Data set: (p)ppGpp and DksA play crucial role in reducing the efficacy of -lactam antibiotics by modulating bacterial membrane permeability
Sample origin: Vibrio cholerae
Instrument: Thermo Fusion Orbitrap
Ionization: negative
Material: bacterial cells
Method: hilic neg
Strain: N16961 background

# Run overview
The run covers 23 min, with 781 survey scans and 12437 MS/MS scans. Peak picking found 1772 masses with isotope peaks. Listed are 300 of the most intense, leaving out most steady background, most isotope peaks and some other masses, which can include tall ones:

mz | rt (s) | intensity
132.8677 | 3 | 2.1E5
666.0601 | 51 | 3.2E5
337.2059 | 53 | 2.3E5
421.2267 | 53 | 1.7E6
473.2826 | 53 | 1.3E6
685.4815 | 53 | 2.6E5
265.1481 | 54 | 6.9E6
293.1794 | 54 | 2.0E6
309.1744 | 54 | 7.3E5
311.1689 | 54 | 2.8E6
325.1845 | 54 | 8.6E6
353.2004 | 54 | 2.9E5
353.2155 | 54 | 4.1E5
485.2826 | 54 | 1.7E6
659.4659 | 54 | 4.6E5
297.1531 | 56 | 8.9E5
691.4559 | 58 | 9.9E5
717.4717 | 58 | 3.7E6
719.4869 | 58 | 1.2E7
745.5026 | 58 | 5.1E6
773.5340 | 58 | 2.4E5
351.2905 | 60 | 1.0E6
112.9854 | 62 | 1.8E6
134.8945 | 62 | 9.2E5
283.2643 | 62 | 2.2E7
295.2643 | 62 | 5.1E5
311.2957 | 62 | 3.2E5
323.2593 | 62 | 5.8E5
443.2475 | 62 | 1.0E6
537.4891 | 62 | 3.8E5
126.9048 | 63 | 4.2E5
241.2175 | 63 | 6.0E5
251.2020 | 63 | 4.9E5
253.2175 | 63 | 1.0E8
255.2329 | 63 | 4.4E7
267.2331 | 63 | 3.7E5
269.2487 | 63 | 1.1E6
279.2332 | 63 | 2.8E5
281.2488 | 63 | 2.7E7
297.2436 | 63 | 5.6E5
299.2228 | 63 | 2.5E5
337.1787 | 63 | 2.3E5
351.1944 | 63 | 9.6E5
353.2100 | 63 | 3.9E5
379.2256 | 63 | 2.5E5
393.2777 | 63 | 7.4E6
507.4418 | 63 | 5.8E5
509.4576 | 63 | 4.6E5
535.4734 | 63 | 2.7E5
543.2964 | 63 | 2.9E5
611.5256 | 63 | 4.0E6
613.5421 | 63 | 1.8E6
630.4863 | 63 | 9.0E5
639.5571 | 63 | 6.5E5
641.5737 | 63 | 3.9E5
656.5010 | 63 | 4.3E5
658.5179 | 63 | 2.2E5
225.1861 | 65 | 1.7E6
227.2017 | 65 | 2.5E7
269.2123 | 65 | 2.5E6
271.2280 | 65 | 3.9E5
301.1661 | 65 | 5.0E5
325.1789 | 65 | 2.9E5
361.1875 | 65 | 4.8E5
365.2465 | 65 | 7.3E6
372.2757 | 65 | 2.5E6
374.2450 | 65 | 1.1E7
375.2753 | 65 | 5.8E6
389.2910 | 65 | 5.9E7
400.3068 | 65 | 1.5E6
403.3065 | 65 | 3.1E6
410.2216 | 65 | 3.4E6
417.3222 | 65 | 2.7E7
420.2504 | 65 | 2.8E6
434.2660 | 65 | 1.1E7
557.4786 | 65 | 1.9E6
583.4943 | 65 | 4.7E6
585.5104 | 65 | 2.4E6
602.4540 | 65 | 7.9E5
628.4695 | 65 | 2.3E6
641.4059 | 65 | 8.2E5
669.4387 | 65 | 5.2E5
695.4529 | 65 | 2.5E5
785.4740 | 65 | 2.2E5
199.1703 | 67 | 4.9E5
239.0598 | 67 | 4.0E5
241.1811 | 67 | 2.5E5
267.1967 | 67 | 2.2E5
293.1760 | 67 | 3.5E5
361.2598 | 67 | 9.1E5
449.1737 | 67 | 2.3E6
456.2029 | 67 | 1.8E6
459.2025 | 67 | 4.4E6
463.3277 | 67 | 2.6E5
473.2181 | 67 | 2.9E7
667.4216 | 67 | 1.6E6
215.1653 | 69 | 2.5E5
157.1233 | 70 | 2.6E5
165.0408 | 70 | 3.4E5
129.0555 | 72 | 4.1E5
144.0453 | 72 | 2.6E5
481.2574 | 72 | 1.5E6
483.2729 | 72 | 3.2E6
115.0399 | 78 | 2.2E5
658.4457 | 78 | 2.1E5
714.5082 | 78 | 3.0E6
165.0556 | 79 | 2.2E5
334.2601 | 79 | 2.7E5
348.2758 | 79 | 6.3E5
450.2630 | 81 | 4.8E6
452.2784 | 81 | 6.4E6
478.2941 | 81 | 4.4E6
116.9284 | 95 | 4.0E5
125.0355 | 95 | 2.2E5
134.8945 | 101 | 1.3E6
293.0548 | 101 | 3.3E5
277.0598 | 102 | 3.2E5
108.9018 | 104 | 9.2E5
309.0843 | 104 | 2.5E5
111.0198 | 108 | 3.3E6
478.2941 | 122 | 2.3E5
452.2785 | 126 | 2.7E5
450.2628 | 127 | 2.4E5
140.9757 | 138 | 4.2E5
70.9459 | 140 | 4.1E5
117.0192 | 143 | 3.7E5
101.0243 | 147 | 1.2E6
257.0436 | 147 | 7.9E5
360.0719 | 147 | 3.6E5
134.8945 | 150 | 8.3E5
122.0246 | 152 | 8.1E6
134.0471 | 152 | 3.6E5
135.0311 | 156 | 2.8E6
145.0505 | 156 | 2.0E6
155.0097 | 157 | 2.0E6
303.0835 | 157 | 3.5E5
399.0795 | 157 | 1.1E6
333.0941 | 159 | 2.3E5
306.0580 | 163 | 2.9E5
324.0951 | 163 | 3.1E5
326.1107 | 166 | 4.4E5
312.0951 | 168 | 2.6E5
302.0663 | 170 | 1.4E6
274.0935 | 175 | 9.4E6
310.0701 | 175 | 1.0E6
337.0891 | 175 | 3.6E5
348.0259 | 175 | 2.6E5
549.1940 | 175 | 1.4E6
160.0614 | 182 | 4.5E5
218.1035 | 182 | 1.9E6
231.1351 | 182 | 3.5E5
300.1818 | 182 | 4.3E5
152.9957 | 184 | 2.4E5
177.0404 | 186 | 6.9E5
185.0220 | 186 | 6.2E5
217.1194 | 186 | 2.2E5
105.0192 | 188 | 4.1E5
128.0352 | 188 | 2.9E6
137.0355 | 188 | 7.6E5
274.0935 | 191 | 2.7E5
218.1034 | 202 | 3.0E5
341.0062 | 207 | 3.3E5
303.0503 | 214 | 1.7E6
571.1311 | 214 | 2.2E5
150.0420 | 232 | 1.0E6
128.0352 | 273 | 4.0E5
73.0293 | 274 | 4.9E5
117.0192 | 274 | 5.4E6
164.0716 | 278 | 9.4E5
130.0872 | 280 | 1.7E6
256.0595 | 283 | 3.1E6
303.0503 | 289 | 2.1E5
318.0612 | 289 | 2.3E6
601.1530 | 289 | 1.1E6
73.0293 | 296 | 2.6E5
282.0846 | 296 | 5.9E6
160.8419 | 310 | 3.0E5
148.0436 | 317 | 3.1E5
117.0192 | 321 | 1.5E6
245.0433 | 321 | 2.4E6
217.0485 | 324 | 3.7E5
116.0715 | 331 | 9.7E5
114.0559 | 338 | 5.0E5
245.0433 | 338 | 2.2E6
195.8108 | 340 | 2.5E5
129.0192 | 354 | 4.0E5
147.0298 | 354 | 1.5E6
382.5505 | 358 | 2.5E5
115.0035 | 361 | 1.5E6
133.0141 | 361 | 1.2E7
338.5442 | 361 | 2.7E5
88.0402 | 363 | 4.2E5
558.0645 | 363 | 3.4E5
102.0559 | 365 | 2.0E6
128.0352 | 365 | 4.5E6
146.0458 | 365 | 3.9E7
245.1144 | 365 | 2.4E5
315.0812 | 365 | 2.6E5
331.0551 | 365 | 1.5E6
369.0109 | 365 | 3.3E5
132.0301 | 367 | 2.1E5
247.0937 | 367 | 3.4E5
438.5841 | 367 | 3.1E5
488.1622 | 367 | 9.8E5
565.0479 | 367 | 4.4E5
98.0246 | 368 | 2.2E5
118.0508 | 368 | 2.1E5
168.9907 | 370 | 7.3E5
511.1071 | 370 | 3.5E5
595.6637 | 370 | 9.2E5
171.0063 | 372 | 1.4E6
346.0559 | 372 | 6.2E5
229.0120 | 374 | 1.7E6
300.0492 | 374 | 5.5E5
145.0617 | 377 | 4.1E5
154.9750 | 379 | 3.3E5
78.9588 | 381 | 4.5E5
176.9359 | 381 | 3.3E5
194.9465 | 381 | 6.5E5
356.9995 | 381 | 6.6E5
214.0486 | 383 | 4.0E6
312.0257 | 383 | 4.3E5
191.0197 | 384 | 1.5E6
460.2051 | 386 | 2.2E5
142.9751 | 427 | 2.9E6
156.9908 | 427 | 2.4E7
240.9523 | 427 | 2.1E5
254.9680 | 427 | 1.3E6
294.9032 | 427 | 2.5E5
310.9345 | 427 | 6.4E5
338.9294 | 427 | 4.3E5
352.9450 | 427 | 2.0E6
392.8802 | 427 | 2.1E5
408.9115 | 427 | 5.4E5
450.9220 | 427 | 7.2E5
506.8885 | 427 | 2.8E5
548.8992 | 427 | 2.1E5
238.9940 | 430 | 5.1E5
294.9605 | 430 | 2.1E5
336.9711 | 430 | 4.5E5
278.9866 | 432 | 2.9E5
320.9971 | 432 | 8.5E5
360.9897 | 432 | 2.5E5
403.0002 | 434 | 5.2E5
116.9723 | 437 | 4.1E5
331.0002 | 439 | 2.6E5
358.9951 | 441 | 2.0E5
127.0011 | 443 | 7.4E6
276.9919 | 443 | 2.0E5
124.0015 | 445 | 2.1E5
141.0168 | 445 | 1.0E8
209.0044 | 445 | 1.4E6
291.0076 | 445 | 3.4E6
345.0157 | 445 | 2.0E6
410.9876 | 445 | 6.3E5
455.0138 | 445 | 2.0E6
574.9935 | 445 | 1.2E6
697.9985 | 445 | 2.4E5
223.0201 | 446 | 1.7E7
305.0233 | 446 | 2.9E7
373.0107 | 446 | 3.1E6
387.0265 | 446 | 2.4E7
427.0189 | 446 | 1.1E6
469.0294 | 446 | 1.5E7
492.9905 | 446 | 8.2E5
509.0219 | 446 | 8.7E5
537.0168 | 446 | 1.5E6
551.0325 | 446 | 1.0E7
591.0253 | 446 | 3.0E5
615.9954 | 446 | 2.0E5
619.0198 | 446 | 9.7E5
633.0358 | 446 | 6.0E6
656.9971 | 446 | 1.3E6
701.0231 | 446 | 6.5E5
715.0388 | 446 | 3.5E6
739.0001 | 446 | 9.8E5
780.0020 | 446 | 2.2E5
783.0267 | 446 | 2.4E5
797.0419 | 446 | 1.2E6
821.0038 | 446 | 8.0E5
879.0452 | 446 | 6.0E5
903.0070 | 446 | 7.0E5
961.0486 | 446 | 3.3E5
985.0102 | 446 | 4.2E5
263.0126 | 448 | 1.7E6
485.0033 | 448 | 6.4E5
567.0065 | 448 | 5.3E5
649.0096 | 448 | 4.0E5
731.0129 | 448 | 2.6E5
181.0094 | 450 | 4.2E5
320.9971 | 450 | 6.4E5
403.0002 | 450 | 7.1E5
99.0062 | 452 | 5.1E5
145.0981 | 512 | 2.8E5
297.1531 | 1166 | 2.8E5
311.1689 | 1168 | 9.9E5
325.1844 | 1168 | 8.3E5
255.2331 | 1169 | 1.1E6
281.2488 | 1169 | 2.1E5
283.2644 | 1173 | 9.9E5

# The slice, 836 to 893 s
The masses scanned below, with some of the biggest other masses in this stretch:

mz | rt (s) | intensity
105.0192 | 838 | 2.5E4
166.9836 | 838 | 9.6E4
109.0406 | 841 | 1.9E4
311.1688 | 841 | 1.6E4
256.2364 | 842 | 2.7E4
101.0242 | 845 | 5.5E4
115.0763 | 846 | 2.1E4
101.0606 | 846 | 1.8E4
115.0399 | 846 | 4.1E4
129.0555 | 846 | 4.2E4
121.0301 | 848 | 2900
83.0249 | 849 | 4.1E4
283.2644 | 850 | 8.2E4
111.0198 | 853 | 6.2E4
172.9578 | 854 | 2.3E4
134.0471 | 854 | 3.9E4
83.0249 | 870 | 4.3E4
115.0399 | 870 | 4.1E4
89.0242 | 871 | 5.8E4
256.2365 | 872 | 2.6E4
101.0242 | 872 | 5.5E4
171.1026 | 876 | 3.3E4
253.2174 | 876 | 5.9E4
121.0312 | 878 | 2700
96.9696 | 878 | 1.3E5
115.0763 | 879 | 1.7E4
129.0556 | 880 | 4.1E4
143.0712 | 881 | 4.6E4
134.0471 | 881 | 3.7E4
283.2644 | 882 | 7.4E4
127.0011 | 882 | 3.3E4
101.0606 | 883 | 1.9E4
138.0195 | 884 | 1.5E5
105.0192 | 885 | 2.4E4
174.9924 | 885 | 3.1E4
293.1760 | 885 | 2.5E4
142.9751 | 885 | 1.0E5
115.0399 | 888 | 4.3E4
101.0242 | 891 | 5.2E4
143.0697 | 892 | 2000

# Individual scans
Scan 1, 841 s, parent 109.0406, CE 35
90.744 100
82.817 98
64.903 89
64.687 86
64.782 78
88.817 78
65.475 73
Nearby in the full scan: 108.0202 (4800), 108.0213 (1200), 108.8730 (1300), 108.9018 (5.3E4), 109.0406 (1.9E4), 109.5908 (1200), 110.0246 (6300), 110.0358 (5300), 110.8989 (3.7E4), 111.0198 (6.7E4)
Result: The ion is C5H5N2O-. A better scan would help confirm this. Much of the strong signal is not assigned to this ion. The spectrum may be mixed.

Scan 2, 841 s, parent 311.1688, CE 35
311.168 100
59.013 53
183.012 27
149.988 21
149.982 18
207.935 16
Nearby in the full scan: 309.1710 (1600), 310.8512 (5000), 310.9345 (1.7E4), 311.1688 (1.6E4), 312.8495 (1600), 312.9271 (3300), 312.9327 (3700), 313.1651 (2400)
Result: Ion formula probably C17H27O3S-. Estimated probability 0.86. The spectrum may be mixed.
Annotated peaks: m/z 311.168 precursor; m/z 183.012 C8H7O3S-; m/z 59.013 C2H3O2-

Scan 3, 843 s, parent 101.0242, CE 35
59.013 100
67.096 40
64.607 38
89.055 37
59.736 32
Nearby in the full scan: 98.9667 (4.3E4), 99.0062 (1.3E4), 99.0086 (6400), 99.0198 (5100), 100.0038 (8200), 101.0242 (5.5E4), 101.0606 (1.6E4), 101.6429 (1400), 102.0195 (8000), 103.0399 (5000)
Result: Ion formula probably C4H5O3-. Much of the strong signal is not assigned to this ion.

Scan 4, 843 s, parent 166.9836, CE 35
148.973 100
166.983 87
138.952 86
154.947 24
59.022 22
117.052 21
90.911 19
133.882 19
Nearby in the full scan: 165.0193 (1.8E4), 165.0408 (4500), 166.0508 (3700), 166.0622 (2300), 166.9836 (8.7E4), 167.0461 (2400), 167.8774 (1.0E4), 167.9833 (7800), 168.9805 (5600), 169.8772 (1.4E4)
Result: Likely inorganic or metal-containing ion. Estimated probability 0.80.

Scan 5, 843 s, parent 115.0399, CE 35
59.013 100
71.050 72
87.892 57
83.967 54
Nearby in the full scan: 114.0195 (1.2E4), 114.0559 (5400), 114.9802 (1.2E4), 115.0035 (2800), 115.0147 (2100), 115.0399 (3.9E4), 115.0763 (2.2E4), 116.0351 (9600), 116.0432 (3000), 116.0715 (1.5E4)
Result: C5H7O3-; most likely C5H8O3 as [M-H]-. No structure assigned. Estimated probability 0.78. The spectrum may be mixed.
Annotated peaks: m/z 71.050 C4H7O-; m/z 59.013 C2H3O2-

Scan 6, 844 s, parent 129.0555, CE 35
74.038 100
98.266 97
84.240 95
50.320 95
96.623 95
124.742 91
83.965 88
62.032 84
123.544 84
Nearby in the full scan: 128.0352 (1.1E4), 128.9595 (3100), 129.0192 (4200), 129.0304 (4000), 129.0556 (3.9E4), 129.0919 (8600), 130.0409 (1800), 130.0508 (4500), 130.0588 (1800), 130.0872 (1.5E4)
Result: Ion formula probably C6H9O3-. A better scan would help confirm this. Much of the strong signal is not assigned to this ion.

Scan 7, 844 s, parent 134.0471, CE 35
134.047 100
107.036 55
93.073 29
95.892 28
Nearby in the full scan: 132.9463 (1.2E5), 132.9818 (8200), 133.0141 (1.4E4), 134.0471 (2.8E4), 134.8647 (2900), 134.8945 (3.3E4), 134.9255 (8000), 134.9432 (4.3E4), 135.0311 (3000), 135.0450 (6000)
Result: The ion is C5H4N5-.

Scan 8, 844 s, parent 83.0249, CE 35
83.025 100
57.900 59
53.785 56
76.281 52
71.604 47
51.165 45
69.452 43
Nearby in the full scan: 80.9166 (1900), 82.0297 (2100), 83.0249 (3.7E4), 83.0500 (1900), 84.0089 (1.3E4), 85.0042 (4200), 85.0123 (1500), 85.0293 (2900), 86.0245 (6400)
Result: The ion is C3H3N2O-. A better scan would help confirm this. Much of the strong signal is not assigned to this ion.

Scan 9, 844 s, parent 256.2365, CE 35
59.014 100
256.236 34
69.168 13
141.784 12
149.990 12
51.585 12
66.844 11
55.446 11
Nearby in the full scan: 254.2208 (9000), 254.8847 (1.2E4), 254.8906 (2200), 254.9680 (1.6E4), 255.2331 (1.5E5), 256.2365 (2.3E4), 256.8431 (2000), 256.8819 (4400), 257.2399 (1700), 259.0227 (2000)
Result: The ion is C16H31O2-. What was isolated is the M+1 isotope of that ion. Estimated probability 0.98.

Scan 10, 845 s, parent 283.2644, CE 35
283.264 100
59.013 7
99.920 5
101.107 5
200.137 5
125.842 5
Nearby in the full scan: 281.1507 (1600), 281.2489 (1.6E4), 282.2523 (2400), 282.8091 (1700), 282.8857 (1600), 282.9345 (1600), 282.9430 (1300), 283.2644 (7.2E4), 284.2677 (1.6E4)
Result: The ion is C18H35O2-.

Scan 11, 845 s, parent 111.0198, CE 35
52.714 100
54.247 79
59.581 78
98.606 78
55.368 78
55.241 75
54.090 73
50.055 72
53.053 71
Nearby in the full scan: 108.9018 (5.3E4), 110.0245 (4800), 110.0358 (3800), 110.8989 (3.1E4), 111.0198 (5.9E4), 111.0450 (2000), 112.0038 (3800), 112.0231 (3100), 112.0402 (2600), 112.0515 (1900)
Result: The ion is C4H3N2O2-. A better scan would help confirm this. Much of the strong signal is not assigned to this ion.

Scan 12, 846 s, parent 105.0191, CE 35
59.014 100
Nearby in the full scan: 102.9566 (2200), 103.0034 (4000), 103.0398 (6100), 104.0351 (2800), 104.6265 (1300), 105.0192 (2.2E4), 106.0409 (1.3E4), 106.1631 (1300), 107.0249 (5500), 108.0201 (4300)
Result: Ion formula probably C3H5O4-. Estimated probability 0.89.
Annotated peaks: m/z 59.014 C2H3O2-

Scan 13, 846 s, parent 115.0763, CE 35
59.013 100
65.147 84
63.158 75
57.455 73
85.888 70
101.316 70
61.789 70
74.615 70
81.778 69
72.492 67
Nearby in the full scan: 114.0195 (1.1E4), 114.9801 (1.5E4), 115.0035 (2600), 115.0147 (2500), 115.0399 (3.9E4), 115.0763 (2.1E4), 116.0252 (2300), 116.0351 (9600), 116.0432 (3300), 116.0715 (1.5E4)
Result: The ion is C6H11O2-. A better scan would help confirm this. Much of the strong signal is not assigned to this ion. The spectrum may be mixed.

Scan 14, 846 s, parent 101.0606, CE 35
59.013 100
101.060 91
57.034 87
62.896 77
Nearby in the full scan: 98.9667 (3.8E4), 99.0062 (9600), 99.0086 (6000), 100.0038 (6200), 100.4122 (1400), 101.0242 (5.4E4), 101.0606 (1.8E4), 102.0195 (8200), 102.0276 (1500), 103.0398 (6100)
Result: C5H9O2-; most likely C5H10O2 as [M-H]-. No structure assigned. Estimated probability 0.76. The spectrum may be mixed.
Candidates for C5H10O2 [M-H]-, with the chance of each: 0.18 1,2-dimethylcyclopropane-1,2-diol, CC1(O)CC1(C)O; 0.05 3-methylbut-1-ene-1,1-diol, CC(C)C=C(O)O; 0.77 none of these
Annotated peaks: m/z 101.060 precursor; m/z 59.013 C2H3O2-; m/z 57.034 C3H5O-

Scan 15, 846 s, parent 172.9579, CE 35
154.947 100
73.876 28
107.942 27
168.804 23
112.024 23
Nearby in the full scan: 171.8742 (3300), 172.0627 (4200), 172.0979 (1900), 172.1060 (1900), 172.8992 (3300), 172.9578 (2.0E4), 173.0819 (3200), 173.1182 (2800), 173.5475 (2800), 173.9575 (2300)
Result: Likely inorganic or metal-containing ion. Estimated probability 0.65.

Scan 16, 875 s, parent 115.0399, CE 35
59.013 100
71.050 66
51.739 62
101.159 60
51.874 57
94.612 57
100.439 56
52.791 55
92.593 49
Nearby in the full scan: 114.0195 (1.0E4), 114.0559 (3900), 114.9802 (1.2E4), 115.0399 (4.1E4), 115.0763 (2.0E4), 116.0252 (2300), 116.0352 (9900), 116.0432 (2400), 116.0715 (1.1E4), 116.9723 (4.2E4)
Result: C5H7O3-; most likely C5H8O3 as [M-H]-. No structure assigned. Much of the strong signal is not assigned to this ion.

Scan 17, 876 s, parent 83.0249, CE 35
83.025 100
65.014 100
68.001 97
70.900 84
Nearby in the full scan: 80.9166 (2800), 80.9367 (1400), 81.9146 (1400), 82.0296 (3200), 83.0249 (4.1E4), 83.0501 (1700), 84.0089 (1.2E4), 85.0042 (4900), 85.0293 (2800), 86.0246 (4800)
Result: Ion formula probably C3H3N2O-. Estimated probability 0.79.
Candidates for C3H4N2O [M-H]-, with the chance of each: 0.26 1,3-Dihydroimidazol-2-one, O=c1[nH]cc[nH]1; 0.74 none of these
Annotated peaks: m/z 83.025 precursor; m/z 68.001 C2N2O-•; m/z 65.014 C3HN2-

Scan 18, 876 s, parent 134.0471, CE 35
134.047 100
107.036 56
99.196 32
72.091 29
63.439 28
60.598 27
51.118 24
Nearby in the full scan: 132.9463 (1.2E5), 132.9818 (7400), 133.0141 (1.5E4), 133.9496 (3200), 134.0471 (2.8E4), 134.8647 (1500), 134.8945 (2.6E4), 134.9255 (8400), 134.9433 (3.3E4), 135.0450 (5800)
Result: The ion is C5H4N5-. A better scan would help confirm this.

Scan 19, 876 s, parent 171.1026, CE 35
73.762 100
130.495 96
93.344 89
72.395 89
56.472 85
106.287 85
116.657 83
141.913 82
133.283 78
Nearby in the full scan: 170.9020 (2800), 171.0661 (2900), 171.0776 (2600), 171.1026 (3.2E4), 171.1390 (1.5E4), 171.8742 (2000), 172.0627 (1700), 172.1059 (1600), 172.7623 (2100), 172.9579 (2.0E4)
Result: Ion formula probably C9H15O3-. A better scan would help confirm this. Much of the strong signal is not assigned to this ion.

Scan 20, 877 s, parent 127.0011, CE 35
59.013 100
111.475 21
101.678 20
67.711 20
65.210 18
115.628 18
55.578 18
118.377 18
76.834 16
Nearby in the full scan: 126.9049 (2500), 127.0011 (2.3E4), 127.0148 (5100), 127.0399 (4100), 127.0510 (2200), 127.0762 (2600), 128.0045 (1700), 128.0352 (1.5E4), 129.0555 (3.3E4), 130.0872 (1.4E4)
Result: The ion is C3H4NaO4-. This ion alone may not settle the call. Much of the strong signal is not assigned to this ion.

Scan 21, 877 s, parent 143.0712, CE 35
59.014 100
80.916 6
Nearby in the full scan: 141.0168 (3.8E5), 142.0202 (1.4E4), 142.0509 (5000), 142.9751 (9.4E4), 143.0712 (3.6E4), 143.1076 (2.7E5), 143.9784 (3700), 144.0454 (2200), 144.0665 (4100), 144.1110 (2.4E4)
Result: C7H11O3-; most likely C7H12O3 as [M-H]-. No structure assigned. Estimated probability 0.70. The spectrum may be mixed.
Annotated peaks: m/z 59.014 C2H3O2-

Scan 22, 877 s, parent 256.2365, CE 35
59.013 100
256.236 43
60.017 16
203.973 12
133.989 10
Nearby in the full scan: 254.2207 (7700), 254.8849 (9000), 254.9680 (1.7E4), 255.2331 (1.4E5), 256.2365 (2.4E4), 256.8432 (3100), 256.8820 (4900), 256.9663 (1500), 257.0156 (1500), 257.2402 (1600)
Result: The ion is C16H31O2-. What was isolated is the M+1 isotope of that ion. Estimated probability 0.98.

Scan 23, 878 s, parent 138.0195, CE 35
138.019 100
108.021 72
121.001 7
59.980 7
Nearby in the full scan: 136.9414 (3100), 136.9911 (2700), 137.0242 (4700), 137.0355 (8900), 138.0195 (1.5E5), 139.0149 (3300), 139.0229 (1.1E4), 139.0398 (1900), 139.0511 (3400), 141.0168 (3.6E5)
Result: C6H4NO3-; most likely C6H5NO3 as [M-H]-. No structure assigned.

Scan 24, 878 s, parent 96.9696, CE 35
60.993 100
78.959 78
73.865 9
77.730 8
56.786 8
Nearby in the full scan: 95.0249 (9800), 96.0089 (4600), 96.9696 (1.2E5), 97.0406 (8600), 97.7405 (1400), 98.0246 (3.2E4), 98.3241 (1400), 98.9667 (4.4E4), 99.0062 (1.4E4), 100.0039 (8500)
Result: Ion formula probably CH2ClO3-. A better scan would help confirm this. Estimated probability 0.87.
Annotated peaks: m/z 78.959 CClO2-; m/z 60.993 CHO3-

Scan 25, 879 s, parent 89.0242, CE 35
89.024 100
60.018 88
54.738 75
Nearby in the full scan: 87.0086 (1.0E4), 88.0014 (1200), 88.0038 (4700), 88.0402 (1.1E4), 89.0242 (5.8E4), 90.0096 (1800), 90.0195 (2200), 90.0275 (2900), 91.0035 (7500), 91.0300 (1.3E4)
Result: The ion is C3H5O3-. A better scan would help confirm this. Much of the strong signal is not assigned to this ion.

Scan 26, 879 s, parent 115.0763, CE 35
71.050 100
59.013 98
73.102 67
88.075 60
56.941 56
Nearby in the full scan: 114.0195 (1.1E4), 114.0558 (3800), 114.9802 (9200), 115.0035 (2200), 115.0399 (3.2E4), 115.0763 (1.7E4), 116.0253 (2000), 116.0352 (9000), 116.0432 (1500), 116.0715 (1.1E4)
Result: The ion is C6H11O2-. Estimated probability 1.00.
Candidates for C6H12O2 [M-H]-, with the chance of each: 0.26 4-Methylvaleric acid, CC(C)CCC(=O)O; 0.04 1-hydroxy-4-methylpentan-2-one, CC(C)CC(=O)CO; 0.70 none of these
Annotated peaks: m/z 71.050 C4H7O-; m/z 59.013 C2H3O2-

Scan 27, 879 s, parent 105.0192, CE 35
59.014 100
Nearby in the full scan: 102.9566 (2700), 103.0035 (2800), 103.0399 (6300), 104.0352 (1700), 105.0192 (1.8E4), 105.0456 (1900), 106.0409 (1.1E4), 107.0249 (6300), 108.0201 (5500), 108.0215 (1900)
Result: The ion is C3H5O4-. A better scan would help confirm this. Estimated probability 0.98.
Annotated peaks: m/z 59.014 C2H3O2-

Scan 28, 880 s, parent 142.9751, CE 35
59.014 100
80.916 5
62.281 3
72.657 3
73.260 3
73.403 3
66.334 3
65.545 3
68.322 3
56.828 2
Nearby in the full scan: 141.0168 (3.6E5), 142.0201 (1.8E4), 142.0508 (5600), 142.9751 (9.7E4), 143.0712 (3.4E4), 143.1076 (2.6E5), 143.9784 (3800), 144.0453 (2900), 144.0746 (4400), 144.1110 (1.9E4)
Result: Ion formula probably C2H4ClO5-. This ion alone may not settle the call. Estimated probability 0.86. The spectrum may be mixed.

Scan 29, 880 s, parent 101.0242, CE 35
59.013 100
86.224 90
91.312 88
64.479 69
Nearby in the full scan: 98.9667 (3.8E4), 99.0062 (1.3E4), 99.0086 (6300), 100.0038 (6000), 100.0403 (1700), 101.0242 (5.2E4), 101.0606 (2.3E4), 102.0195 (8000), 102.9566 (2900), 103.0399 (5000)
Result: The ion is C4H5O3-. A better scan would help confirm this. Much of the strong signal is not assigned to this ion.

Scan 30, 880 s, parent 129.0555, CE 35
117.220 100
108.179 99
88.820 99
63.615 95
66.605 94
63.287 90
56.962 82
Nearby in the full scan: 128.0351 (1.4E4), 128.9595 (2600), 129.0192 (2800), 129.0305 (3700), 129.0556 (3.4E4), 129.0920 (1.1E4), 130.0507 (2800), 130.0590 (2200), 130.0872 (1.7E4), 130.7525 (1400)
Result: The ion is C6H9O3-. A better scan would help confirm this. Much of the strong signal is not assigned to this ion.

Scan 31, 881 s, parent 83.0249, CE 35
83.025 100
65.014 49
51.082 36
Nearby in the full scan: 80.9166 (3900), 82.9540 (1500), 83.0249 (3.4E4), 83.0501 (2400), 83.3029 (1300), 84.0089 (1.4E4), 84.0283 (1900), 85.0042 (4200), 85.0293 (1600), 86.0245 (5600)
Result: Ion formula probably C3H3N2O-. A better scan would help confirm this. Estimated probability 0.77.
Candidates for C3H4N2O [M-H]-, with the chance of each: 0.18 1,3-Dihydroimidazol-2-one, O=c1[nH]cc[nH]1; 0.82 none of these
Annotated peaks: m/z 83.025 precursor; m/z 65.014 C3HN2-

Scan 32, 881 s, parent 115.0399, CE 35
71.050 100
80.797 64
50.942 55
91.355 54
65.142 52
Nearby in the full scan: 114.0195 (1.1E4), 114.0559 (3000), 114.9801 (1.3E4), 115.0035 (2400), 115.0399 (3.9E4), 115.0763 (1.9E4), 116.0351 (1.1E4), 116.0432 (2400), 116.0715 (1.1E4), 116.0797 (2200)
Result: The ion is C5H7O3-. A better scan would help confirm this. Much of the strong signal is not assigned to this ion. The spectrum may be mixed.

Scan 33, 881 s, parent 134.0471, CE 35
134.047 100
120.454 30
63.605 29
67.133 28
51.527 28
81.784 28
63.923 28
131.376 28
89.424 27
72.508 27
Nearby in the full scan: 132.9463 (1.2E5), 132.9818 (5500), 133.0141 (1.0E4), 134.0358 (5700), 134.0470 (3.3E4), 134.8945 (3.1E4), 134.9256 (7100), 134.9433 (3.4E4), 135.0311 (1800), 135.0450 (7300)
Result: Ion formula probably C5H4N5-. A better scan would help confirm this. Much of the strong signal is not assigned to this ion.

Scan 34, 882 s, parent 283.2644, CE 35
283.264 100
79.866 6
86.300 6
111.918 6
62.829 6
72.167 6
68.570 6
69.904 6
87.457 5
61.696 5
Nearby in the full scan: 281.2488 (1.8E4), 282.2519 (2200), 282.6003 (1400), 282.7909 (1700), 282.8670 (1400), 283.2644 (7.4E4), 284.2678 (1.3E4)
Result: The ion is C18H35O2-. A better scan would help confirm this.

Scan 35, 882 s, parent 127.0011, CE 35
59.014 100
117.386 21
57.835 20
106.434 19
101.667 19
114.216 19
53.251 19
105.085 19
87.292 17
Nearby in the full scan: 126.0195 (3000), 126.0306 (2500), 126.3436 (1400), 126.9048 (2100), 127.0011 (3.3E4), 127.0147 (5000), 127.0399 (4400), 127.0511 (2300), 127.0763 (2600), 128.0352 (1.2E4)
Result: The ion is C3H4NaO4-. This ion alone may not settle the call. Much of the strong signal is not assigned to this ion.

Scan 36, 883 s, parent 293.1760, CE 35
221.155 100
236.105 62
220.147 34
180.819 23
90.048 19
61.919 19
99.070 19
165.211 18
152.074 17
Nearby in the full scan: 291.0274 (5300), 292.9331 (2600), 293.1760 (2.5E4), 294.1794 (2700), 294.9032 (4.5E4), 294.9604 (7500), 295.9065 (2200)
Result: The ion is C17H25O4-. A better scan would help confirm this. Estimated probability 0.98.
Annotated peaks: m/z 236.105 C13H16O4-•; m/z 221.155 C14H21O2-; m/z 220.147 C14H20O2-•

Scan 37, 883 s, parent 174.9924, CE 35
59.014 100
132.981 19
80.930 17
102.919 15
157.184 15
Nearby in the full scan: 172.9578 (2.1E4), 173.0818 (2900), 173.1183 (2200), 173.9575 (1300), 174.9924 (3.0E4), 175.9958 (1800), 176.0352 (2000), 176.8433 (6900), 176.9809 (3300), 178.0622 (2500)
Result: Losses from the precursor: C2H2O to 132.981.

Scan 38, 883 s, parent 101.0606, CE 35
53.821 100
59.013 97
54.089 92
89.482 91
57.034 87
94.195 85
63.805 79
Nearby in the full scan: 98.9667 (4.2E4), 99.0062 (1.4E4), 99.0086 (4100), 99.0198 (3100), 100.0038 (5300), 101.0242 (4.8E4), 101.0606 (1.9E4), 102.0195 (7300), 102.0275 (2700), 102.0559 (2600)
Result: C5H9O2-; most likely C5H10O2 as [M-H]-. No structure assigned. Much of the strong signal is not assigned to this ion. The spectrum may be mixed.

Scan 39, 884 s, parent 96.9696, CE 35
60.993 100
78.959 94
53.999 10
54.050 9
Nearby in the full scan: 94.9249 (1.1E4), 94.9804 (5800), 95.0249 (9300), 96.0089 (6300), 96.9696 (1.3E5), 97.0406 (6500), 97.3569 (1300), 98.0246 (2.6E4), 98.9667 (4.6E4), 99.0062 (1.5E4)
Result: Ion formula probably CH2ClO3-. A better scan would help confirm this. Estimated probability 0.87.
Annotated peaks: m/z 78.959 CClO2-; m/z 60.993 CHO3-

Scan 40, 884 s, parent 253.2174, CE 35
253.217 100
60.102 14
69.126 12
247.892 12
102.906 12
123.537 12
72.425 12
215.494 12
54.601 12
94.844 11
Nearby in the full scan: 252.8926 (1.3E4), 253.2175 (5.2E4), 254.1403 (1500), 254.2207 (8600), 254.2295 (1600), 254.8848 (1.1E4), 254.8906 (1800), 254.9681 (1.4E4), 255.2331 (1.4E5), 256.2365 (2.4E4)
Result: Ion formula probably C16H29O2-. A better scan would help confirm this. Much of the strong signal is not assigned to this ion.

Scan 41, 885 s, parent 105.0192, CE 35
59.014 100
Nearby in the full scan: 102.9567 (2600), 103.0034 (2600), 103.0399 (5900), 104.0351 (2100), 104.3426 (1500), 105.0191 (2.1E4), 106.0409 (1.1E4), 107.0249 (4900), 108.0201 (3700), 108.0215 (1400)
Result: Ion formula probably C3H5O4-. Estimated probability 0.89.
Annotated peaks: m/z 59.014 C2H3O2-

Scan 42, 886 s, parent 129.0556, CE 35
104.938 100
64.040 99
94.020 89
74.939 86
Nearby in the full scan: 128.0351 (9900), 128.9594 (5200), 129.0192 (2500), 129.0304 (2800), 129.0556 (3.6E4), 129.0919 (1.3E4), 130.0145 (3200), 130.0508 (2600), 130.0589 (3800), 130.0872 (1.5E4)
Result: The ion is C6H9O3-. A better scan would help confirm this. Much of the strong signal is not assigned to this ion.

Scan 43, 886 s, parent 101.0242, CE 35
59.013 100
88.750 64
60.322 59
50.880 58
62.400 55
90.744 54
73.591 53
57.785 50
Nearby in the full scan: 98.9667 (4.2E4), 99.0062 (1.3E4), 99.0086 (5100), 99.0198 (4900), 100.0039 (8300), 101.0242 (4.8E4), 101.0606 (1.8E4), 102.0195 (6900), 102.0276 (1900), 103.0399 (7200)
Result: The ion is C4H5O3-. A better scan would help confirm this. Much of the strong signal is not assigned to this ion.

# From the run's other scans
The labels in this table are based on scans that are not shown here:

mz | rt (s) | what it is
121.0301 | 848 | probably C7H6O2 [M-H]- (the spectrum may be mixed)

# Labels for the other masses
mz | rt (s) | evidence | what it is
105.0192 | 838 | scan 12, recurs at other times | tentatively C3H5O4- (perhaps background, or a peak's tail)
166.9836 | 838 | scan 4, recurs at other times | probably an inorganic or metal-containing ion (perhaps background, or a peak's tail)
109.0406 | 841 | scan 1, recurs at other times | probably C5H5N2O- (the spectrum may be mixed) (perhaps background, or a peak's tail)
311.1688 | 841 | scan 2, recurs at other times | tentatively C17H27O3S- (the spectrum may be mixed) (perhaps background, or a peak's tail)
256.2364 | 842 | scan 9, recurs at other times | perhaps an isotope peak of C16H31O2- (perhaps background, or a peak's tail)
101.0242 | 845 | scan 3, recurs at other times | tentatively C4H5O3- (the spectrum may be mixed) (perhaps background, or a peak's tail)
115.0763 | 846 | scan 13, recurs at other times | probably C6H11O2- (the spectrum may be mixed) (perhaps background, or a peak's tail)
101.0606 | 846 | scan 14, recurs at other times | probably C5H10O2 [M-H]- (the spectrum may be mixed) (perhaps background, or a peak's tail)
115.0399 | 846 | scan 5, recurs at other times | probably C5H8O3 [M-H]- (the spectrum may be mixed) (perhaps background, or a peak's tail)
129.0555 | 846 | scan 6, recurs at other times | tentatively C6H9O3- (the spectrum may be mixed) (perhaps background, or a peak's tail)
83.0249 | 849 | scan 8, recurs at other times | probably C3H3N2O- (the spectrum may be mixed) (perhaps background, or a peak's tail)
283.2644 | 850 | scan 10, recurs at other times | probably C18H35O2- (perhaps background, or a peak's tail)
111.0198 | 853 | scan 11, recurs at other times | probably C4H3N2O2- (the spectrum may be mixed) (perhaps background, or a peak's tail)
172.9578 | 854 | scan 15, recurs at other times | probably an inorganic or metal-containing ion (perhaps background, or a peak's tail)
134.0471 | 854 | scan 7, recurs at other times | probably C5H4N5- (perhaps background, or a peak's tail)
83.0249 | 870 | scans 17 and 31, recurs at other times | tentatively C3H3N2O- (perhaps background, or a peak's tail)
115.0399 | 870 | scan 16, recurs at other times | probably C5H8O3 [M-H]- (the spectrum may be mixed) (perhaps background, or a peak's tail)
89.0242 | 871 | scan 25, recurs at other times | probably C3H5O3- (the spectrum may be mixed) (perhaps background, or a peak's tail)
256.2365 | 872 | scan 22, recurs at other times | perhaps an isotope peak of C16H31O2- (perhaps background, or a peak's tail)
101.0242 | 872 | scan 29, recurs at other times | probably C4H5O3- (the spectrum may be mixed) (perhaps background, or a peak's tail)
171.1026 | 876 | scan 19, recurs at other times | tentatively C9H15O3- (the spectrum may be mixed) (perhaps background, or a peak's tail)
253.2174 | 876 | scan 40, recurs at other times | tentatively C16H29O2- (the spectrum may be mixed) (perhaps background, or a peak's tail)
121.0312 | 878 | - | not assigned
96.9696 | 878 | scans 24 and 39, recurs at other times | tentatively CH2ClO3- (perhaps background, or a peak's tail)
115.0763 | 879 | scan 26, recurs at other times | C6H11O2- (perhaps background, or a peak's tail)
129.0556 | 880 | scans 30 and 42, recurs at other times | probably C6H9O3- (the spectrum may be mixed) (perhaps background, or a peak's tail)
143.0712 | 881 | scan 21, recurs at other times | probably C7H12O3 [M-H]- (the spectrum may be mixed) (perhaps background, or a peak's tail)
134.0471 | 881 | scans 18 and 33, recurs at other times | probably C5H4N5- (perhaps background, or a peak's tail)
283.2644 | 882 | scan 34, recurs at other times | probably C18H35O2- (perhaps background, or a peak's tail)
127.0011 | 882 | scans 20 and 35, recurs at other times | probably C3H4NaO4- (the spectrum may be mixed) (perhaps background, or a peak's tail)
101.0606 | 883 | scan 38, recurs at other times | probably C5H10O2 [M-H]- (the spectrum may be mixed) (perhaps background, or a peak's tail)
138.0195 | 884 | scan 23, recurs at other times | probably C6H5NO3 [M-H]- (perhaps background, or a peak's tail)
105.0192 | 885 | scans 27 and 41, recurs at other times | probably C3H5O4- (perhaps background, or a peak's tail)
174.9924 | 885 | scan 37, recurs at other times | not assigned (perhaps background, or a peak's tail)
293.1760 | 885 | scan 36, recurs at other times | probably C17H25O4- (perhaps background, or a peak's tail)
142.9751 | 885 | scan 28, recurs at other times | tentatively C2H4ClO5- (the spectrum may be mixed) (perhaps background, or a peak's tail)
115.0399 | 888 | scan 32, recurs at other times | probably C5H7O3- (the spectrum may be mixed) (perhaps background, or a peak's tail)
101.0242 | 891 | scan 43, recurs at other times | probably C4H5O3- (the spectrum may be mixed) (perhaps background, or a peak's tail)
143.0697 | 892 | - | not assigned